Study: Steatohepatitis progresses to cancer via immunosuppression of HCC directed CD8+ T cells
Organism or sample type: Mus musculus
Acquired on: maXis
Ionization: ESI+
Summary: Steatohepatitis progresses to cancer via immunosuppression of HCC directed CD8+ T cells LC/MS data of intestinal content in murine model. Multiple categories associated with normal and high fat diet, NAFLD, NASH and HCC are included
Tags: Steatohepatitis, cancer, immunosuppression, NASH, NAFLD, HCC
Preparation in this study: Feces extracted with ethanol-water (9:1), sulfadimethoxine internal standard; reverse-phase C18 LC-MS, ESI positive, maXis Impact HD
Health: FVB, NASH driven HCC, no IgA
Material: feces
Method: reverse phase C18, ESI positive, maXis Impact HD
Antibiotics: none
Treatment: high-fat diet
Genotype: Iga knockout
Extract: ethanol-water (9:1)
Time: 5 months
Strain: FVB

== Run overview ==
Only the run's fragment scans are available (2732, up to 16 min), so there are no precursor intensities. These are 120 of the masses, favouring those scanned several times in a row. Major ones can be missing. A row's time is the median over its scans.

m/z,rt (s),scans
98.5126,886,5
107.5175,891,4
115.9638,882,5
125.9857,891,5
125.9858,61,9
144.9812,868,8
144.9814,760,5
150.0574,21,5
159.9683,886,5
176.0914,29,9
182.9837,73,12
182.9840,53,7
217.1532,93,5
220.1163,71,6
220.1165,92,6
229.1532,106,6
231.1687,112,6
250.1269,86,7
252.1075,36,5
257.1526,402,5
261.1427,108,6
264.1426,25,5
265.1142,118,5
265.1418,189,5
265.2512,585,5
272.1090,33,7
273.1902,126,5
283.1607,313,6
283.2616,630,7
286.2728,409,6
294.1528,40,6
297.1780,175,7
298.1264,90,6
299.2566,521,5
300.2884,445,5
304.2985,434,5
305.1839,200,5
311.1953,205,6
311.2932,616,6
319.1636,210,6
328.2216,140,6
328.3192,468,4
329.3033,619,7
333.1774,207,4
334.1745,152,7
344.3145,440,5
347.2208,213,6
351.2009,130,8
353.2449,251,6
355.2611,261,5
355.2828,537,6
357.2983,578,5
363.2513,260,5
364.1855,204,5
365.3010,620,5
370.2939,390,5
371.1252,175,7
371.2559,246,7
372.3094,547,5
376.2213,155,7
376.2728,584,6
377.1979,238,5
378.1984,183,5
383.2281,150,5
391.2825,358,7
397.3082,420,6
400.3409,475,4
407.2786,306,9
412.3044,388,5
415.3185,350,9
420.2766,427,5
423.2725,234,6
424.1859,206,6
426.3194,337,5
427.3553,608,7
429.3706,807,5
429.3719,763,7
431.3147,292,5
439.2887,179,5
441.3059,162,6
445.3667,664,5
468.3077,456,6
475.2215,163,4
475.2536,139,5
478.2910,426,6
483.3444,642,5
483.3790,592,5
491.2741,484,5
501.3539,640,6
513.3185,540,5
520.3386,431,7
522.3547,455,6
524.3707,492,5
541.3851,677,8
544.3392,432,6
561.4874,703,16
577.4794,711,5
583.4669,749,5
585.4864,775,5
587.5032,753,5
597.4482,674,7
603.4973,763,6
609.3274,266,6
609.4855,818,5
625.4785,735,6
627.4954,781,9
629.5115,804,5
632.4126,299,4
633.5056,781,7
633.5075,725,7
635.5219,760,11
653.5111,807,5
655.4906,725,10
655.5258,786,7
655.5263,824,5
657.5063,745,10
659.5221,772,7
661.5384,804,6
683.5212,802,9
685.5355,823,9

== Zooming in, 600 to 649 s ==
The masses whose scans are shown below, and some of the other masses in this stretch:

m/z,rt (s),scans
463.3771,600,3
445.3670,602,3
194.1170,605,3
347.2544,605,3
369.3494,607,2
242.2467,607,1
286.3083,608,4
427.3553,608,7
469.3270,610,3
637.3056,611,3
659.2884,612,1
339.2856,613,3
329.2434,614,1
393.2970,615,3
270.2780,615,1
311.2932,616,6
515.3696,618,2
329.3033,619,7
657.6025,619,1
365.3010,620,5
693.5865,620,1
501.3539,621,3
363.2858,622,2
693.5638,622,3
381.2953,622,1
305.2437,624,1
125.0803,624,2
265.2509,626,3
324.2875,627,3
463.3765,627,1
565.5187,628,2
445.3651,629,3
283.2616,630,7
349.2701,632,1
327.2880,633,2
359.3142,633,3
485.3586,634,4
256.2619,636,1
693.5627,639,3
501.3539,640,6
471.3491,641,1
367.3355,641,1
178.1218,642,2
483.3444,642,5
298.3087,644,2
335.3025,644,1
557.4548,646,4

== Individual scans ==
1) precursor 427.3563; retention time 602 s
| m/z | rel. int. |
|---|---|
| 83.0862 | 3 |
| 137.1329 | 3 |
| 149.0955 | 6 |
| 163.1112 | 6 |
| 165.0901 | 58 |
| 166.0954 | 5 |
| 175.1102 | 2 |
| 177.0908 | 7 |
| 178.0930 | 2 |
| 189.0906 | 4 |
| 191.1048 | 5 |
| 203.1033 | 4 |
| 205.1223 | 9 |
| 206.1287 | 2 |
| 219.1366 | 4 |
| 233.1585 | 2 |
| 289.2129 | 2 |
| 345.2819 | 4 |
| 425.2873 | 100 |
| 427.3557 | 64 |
Ion formula probably C29H47O2+.

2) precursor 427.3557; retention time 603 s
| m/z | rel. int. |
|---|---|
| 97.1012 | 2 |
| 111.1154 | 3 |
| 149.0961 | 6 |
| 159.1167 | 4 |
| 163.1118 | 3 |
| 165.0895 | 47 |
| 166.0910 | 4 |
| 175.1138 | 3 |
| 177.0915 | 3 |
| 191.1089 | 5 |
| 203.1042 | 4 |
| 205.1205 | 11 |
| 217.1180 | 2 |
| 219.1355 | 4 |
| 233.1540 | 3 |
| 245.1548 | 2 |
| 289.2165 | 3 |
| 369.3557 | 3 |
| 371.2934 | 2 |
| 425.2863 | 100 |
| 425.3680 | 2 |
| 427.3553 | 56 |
Ion formula probably C29H47O2+.

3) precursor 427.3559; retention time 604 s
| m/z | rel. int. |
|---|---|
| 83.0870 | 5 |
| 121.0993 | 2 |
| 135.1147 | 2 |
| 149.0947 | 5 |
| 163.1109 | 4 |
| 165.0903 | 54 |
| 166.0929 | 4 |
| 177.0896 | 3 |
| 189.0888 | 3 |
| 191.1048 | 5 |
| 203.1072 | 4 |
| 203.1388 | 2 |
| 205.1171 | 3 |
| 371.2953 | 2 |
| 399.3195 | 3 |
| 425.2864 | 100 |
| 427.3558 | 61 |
Ion formula probably C29H47O2+.

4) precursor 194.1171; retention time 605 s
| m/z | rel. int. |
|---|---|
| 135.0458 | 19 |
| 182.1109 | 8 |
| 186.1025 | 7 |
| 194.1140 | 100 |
Ion formula C11H16NO2+; adduct and structure open. This scan alone may not settle the call.

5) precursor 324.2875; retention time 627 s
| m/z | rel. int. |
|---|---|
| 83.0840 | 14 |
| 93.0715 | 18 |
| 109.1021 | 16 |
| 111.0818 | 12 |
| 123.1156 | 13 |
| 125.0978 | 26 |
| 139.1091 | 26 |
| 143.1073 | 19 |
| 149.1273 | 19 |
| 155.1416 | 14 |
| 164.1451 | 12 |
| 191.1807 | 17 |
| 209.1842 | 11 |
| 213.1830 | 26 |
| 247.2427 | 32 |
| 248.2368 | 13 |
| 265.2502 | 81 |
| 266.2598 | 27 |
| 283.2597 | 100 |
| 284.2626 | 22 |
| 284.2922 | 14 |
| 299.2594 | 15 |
Ion formula probably C20H38NO2+. Confidence 0.83.
Peak assignments: 83.0840 = C6H11+; 109.1021 = C8H13+; 123.1156 = C9H15+; 139.1091 = C9H15O+; 143.1073 = C8H15O2+; 155.1416 = C10H19O+; 213.1830 = C13H25O2+; 247.2427 = C18H31+; 248.2368 = C17H30N+; 265.2502 = C18H33O+; 283.2597 = C18H35O2+

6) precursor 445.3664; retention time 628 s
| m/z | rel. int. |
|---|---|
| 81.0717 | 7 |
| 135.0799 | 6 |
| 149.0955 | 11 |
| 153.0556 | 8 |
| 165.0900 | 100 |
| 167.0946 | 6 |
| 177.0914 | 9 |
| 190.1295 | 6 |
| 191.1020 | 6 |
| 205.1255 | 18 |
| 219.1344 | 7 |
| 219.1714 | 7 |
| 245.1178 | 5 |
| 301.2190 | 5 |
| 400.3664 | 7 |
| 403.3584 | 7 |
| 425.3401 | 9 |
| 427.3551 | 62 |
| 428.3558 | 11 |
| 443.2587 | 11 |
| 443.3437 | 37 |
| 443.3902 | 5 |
Ion formula probably C29H49O3+. Confidence 0.89. Class: Prenol lipids.
Peak assignments: 135.0799 = C9H11O+; 149.0955 = C10H13O+; 165.0900 = C10H13O2+; 177.0914 = C11H13O2+; 219.1344 = C14H19O2+; 219.1714 = C15H23O+; 403.3584 = C27H47O2+; 427.3551 = C29H47O2+

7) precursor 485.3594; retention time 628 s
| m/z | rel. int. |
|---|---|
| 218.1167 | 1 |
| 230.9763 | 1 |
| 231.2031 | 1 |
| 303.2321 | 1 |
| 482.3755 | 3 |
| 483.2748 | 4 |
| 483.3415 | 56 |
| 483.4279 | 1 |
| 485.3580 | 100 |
Ion formula probably C29H50NaO4+. This ion alone may not settle the call.

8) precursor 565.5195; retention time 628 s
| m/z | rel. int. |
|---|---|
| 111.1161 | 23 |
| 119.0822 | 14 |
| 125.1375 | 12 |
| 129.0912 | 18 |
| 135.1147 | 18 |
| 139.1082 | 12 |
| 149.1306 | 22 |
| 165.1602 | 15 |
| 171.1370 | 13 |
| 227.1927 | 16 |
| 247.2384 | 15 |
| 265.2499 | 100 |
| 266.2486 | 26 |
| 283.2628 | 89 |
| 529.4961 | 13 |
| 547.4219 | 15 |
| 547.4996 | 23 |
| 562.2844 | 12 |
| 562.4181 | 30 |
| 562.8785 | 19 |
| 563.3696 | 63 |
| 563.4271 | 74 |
Ion formula probably C36H69O4+.

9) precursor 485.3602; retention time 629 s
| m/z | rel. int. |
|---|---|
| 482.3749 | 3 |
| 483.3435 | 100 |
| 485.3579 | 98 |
Ion formula probably C29H50NaO4+. This ion alone may not settle the call.

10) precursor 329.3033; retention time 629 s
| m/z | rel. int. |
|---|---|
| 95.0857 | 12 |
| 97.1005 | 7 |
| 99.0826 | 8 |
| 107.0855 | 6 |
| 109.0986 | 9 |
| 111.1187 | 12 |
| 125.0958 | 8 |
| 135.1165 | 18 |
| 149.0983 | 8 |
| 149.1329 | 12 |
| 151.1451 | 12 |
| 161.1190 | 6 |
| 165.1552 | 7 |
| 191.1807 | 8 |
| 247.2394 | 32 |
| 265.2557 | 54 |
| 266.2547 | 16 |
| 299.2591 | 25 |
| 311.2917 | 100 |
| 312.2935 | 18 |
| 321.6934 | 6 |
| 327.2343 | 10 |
Likely formula C20H40O3 ([M+H]+, ion C20H41O3+). This scan alone may not settle the call. Confidence 0.73.
Candidates for C20H40O3 [M+H]+, with the chance of each: Glycol stearate, CCCCCCCCCCCCCCCCCC(=O)OCCO 0.30; 15-hydroxyicosanoic acid, CCCCCC(O)CCCCCCCCCCCCCC(=O)O 0.05; 3-hydroxyeicosanoate, CCCCCCCCCCCCCCCCCC(O)CC(=O)O 0.04; not listed 0.61
Peak assignments: 95.0857 = C7H11+; 97.1005 = C7H13+; 107.0855 = C8H11+; 125.0958 = C8H13O+; 135.1165 = C10H15+; 149.1329 = C11H17+; 247.2394 = C18H31+; 299.2591 = C18H35O3+; 311.2917 = C20H39O2+

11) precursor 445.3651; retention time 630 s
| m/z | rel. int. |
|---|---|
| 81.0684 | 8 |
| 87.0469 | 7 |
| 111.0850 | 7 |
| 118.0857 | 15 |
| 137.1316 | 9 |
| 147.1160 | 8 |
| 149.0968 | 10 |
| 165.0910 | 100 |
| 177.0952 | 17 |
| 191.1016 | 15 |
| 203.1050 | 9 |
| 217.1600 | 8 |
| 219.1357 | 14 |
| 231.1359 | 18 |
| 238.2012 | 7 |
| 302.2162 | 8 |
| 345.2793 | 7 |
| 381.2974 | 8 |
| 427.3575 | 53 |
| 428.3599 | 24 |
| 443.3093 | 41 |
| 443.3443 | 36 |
Ion formula probably C29H49O3+. Confidence 0.83.
Peak assignments: 81.0684 = C6H9+; 137.1316 = C10H17+; 147.1160 = C11H15+; 149.0968 = C10H13O+; 165.0910 = C10H13O2+; 203.1050 = C13H15O2+; 219.1357 = C14H19O2+; 231.1359 = C15H19O2+; 345.2793 = C23H37O2+; 427.3575 = C29H47O2+

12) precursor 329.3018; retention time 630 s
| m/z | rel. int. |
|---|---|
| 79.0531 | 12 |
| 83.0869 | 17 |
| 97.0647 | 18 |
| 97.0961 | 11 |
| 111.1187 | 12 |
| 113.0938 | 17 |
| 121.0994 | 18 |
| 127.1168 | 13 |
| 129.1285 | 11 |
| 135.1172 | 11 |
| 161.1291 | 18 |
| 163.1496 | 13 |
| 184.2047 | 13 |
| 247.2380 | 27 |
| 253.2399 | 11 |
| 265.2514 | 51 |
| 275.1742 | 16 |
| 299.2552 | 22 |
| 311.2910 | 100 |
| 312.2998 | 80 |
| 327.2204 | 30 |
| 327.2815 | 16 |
Ion formula probably C20H41O3+. Confidence 0.68.
Peak assignments: 79.0531 = C6H7+; 97.0647 = C6H9O+; 113.0938 = C7H13O+; 121.0994 = C9H13+; 135.1172 = C10H15+; 247.2380 = C18H31+; 265.2514 = C18H33O+; 299.2552 = C18H35O3+; 311.2910 = C20H39O2+

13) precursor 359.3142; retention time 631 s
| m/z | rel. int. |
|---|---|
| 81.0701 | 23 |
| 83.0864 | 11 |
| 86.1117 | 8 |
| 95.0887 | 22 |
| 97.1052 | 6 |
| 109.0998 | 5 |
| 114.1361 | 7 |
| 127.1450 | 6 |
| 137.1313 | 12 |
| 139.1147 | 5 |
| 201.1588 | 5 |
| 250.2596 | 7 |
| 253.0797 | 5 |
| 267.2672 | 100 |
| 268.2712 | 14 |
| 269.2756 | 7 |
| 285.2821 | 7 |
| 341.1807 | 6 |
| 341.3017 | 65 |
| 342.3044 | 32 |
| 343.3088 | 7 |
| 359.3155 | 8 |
Tentatively the lipid MG 18:0 (C21H42O4, [M+H]+). This scan alone may not settle the call. Confidence 0.54.
Peak assignments: 81.0701 = C6H9+; 83.0864 = C6H11+; 109.0998 = C8H13+; 137.1313 = C10H17+; 267.2672 = C18H35O+; 341.3017 = C21H41O3+; 359.3155 = C21H43O4+ (precursor)

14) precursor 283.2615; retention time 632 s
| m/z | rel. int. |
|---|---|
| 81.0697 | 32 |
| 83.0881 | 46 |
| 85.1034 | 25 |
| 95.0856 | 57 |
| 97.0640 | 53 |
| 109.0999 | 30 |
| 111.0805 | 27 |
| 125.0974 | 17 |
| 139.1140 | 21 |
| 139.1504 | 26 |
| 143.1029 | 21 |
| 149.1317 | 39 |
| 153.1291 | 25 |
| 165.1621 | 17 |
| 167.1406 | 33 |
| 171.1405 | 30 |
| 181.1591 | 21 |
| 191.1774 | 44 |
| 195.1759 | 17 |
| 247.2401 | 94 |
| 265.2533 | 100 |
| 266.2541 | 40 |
Ion formula C18H35O2+; adduct and structure open. Confidence 1.00.
Peak assignments: 81.0697 = C6H9+; 95.0856 = C7H11+; 97.0640 = C6H9O+; 109.0999 = C8H13+; 111.0805 = C7H11O+; 149.1317 = C11H17+; 165.1621 = C12H21+; 167.1406 = C11H19O+; 181.1591 = C12H21O+; 247.2401 = C18H31+; 265.2533 = C18H33O+

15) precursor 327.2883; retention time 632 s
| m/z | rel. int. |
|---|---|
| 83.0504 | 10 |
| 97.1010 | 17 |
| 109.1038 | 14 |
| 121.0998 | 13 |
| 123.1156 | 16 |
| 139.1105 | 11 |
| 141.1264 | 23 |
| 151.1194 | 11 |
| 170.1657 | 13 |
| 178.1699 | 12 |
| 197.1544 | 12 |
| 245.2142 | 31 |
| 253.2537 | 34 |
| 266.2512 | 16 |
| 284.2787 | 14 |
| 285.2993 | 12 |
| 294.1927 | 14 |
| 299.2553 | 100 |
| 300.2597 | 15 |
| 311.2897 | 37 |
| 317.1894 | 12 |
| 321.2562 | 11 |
Ion formula probably C20H39O3+. This scan alone may not settle the call. Confidence 0.81.
Peak assignments: 83.0504 = C5H7O+; 97.1010 = C7H13+; 121.0998 = C9H13+; 123.1156 = C9H15+; 139.1105 = C9H15O+; 141.1264 = C9H17O+; 197.1544 = C12H21O2+; 253.2537 = C17H33O+; 299.2553 = C18H35O3+

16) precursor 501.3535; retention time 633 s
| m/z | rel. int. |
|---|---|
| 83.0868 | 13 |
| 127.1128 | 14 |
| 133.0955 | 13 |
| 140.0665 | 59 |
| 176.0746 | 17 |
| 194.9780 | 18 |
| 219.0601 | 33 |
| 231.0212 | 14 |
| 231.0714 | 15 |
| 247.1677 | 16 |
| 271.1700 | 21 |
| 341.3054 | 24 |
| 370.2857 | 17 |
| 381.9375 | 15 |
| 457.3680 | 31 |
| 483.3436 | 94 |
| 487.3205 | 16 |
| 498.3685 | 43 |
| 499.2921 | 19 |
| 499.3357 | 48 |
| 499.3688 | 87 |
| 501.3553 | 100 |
Ion formula probably C31H49O5+. This scan alone may not settle the call. Some main peaks are unassigned, so the spectrum may be mixed.

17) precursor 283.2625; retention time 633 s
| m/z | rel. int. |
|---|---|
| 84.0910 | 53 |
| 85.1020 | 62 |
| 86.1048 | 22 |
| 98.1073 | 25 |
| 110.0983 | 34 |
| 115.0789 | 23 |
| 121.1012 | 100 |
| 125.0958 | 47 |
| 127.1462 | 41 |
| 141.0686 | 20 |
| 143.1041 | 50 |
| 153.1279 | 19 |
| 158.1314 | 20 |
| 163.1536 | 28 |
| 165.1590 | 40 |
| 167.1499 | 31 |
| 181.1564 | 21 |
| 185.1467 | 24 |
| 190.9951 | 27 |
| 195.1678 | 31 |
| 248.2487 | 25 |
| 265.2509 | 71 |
Ion formula probably C18H35O2+. Confidence 0.87.
Peak assignments: 85.1020 = C6H13+; 121.1012 = C9H13+; 125.0958 = C8H13O+; 127.1462 = C9H19+; 143.1041 = C8H15O2+; 153.1279 = C10H17O+; 181.1564 = C12H21O+; 265.2509 = C18H33O+

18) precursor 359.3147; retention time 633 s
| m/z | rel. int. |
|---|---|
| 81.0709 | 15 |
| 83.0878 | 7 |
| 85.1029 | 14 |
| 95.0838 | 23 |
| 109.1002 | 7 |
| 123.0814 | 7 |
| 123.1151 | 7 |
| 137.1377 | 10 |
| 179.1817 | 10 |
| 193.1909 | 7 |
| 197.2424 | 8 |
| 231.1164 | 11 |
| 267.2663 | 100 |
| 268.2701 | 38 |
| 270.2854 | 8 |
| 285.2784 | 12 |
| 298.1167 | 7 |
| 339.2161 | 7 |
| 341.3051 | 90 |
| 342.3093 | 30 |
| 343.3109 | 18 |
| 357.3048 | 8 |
Tentatively the lipid MG 18:0 (C21H42O4, [M+H]+). Confidence 0.64.
Peak assignments: 81.0709 = C6H9+; 95.0838 = C7H11+; 109.1002 = C8H13+; 123.0814 = C8H11O+; 123.1151 = C9H15+; 267.2663 = C18H35O+; 285.2784 = C18H37O2+; 341.3051 = C21H41O3+

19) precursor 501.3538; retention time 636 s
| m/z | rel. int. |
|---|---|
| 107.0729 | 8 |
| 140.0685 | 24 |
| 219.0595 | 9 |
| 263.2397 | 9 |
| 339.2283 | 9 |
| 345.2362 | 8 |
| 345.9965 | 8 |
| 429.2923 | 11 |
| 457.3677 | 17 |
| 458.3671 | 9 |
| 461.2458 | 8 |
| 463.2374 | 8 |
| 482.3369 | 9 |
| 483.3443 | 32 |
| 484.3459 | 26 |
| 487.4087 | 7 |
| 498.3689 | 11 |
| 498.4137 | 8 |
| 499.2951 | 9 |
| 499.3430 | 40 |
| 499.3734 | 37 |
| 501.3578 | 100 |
Ion formula probably C31H49O5+. This scan alone may not settle the call.

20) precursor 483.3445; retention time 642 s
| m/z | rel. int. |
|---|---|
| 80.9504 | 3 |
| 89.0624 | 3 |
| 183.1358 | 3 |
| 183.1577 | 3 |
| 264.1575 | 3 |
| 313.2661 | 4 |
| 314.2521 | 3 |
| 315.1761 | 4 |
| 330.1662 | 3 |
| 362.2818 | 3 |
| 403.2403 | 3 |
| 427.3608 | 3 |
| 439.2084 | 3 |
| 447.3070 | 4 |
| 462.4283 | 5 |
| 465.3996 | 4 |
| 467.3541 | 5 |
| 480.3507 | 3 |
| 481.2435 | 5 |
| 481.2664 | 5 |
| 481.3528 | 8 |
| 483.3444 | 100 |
Ion formula probably C29H48NaO4+. This ion alone may not settle the call.

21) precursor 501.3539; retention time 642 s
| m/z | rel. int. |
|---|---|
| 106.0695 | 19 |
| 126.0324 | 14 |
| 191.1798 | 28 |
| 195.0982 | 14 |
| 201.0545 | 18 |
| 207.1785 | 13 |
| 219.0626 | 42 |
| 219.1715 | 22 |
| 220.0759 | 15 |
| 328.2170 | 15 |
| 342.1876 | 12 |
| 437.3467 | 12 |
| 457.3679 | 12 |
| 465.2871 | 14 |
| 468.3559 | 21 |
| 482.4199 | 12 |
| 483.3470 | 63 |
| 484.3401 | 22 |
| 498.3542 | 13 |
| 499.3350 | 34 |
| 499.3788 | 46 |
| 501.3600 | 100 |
Ion formula probably C31H49O5+. This scan alone may not settle the call.

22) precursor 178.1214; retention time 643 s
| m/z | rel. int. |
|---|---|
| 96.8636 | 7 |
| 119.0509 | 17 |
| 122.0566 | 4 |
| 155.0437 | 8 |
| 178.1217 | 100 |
Ion formula C11H16NO+; adduct and structure open. This scan alone may not settle the call.

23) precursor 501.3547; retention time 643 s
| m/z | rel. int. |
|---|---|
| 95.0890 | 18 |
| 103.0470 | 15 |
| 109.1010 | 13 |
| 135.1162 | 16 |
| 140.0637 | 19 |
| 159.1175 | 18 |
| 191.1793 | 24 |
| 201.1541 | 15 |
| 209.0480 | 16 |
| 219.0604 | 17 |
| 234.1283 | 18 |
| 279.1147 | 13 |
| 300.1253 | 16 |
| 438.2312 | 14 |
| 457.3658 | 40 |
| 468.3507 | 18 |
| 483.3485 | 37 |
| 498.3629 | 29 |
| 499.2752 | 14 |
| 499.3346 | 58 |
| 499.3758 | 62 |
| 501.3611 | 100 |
Precursor loses CO2 to 457.3658. Fragments with one fitting formula: 109.1010 C8H13+. No confident formula. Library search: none.

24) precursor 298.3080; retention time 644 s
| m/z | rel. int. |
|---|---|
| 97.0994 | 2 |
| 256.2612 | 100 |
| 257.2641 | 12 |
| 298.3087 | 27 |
Likely formula C19H39NO ([M+H]+, ion C19H40NO+). Confidence 0.87.
Peak assignments: 256.2612 = C16H34NO+; 298.3087 = C19H40NO+ (precursor)

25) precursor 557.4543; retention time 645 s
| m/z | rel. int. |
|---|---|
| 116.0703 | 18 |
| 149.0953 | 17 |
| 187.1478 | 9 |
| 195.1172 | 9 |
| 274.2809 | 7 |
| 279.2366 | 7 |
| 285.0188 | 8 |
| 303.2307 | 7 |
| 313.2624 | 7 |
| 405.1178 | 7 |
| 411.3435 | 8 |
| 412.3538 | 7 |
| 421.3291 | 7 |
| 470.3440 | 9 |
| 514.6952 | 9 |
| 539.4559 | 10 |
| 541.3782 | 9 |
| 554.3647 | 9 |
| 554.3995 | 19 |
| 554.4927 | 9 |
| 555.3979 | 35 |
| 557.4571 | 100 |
Ion formula probably C36H61O4+. This scan alone may not settle the call.

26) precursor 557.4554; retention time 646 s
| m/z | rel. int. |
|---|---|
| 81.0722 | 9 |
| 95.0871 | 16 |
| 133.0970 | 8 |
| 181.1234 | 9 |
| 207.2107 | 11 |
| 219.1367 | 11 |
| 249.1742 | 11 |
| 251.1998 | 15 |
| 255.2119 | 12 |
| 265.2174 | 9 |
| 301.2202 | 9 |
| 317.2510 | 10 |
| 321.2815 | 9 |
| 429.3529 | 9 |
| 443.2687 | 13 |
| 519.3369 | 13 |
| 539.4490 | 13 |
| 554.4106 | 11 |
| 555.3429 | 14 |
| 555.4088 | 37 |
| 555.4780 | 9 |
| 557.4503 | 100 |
Ion formula probably C36H61O4+. This scan alone may not settle the call.

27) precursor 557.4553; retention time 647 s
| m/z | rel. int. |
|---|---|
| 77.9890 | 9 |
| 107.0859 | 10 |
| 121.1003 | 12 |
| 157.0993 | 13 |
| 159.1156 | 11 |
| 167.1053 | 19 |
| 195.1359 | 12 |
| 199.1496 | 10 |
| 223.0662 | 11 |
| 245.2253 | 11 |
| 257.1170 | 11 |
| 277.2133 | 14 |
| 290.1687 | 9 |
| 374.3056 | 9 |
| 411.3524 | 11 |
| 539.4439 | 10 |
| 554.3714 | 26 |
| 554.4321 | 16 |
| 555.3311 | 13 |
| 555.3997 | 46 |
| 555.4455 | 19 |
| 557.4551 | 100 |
Ion formula probably C36H61O4+. This scan alone may not settle the call.

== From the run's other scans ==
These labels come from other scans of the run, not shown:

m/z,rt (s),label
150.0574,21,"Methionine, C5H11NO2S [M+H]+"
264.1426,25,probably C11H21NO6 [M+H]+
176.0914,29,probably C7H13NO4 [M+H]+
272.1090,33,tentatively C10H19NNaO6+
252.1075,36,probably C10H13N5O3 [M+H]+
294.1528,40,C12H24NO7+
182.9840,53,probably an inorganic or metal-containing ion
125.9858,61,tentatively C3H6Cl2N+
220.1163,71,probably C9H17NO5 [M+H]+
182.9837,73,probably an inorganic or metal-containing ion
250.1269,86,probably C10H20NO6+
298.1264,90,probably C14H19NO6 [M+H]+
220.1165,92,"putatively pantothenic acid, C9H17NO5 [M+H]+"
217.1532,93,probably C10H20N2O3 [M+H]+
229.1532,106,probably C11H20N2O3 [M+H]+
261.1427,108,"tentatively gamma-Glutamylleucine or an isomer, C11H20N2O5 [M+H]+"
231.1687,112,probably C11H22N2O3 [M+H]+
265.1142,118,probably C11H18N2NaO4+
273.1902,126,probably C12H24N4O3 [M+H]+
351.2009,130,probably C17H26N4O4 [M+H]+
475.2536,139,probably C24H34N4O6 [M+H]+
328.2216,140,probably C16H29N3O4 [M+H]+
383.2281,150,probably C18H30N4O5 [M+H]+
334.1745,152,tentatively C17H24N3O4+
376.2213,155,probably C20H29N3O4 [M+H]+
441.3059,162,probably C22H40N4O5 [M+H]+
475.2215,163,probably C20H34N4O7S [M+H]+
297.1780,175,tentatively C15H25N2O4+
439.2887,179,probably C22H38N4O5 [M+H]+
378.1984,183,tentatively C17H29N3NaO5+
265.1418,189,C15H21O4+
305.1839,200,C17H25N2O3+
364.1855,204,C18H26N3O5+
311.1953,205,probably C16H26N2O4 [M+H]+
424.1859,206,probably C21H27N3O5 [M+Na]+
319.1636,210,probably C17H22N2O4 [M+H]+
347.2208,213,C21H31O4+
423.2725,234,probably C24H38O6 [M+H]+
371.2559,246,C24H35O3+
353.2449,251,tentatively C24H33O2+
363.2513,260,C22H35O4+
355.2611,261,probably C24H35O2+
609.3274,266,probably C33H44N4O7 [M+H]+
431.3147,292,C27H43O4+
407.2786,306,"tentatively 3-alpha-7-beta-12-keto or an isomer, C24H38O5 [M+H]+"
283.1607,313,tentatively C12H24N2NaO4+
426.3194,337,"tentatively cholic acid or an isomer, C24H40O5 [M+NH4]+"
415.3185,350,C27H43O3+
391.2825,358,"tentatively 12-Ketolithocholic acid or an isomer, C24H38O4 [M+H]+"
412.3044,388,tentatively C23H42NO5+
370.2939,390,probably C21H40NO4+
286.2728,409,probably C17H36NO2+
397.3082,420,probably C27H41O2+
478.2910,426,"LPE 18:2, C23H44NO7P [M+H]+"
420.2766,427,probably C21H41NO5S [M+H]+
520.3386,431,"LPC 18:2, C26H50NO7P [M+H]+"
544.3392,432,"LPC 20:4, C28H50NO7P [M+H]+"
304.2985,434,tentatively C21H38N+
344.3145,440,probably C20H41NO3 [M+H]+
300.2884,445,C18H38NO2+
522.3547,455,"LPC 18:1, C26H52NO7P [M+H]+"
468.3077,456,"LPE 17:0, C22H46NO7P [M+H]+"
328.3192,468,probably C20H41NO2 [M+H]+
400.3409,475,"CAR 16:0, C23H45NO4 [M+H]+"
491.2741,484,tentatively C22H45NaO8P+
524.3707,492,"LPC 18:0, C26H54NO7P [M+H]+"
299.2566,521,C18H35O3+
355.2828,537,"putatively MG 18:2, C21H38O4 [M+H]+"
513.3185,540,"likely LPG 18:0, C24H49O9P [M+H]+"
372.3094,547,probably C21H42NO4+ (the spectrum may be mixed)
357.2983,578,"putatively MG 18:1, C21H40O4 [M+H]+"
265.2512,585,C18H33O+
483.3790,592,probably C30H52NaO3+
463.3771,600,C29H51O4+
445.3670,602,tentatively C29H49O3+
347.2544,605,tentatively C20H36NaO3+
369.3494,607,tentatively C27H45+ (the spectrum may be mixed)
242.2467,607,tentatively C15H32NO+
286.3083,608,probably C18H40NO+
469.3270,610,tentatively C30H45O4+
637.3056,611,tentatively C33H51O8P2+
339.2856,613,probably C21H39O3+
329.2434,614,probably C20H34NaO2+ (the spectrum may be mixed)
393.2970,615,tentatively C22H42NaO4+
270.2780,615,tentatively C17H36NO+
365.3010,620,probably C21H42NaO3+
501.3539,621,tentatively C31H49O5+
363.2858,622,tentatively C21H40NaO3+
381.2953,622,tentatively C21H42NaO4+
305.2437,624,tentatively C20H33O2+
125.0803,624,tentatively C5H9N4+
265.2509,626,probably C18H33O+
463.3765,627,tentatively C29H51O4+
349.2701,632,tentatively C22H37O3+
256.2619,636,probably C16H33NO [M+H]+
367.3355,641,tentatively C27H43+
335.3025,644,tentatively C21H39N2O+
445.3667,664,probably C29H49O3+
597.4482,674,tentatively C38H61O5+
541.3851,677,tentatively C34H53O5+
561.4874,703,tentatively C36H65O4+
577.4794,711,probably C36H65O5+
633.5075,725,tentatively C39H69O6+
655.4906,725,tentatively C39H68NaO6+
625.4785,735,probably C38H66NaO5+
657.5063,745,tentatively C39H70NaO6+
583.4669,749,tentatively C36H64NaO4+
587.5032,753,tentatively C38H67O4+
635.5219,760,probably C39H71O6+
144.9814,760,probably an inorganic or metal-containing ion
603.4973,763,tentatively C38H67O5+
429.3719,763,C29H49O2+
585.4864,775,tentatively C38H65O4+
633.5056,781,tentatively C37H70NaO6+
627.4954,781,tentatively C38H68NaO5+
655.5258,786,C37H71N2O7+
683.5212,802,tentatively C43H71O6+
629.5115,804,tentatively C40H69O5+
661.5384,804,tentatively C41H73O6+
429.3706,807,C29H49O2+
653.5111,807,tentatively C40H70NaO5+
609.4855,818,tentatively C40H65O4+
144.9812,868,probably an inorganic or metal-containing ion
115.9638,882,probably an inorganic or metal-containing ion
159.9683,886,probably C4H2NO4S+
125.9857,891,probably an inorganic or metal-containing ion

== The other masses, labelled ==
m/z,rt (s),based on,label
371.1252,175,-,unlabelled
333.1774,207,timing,probably [M+Na]+ of the molecule that gives 311.1953 (C16H26N2O4)
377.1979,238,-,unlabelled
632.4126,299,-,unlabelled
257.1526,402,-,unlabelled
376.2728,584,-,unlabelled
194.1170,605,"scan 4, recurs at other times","probably C11H16NO2+ (perhaps background, or a peak's tail)"
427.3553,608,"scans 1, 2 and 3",tentatively C29H47O2+
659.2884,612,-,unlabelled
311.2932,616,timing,probably [M+H-H2O]+ of the molecule that gives 329.3033 (C20H40O3)
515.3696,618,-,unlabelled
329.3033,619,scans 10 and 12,probably C20H40O3 [M+H]+
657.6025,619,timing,probably [2M+H]+ of the molecule that gives 329.3033 (C20H40O3)
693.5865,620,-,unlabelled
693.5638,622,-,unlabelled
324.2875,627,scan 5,tentatively C20H38NO2+
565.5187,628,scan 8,tentatively C36H69O4+
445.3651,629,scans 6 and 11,tentatively C29H49O3+
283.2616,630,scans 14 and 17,C18H35O2+
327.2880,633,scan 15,tentatively C20H39O3+
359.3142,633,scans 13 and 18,"tentatively MG 18:0, C21H42O4 [M+H]+"
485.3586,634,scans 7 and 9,tentatively C29H50NaO4+
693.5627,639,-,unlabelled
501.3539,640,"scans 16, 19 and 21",tentatively C31H49O5+ (the spectrum may be mixed)
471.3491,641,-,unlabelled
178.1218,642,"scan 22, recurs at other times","probably C11H16NO+ (perhaps background, or a peak's tail)"
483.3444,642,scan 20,tentatively C29H48NaO4+
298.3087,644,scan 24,probably C19H39NO [M+H]+
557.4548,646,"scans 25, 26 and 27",tentatively C36H61O4+
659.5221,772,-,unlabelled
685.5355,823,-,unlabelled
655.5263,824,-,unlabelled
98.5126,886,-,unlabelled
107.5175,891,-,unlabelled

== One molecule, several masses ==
- At 205 s, 2 masses probably come from one molecule, C16H26N2O4: 311.1953 [M+H]+ and 333.1774 [M+Na]+.
- At 619 s, 3 masses probably come from one molecule, C20H40O3: 329.3033 [M+H]+, 311.2932 [M+H-H2O]+ and 657.6025 [2M+H]+.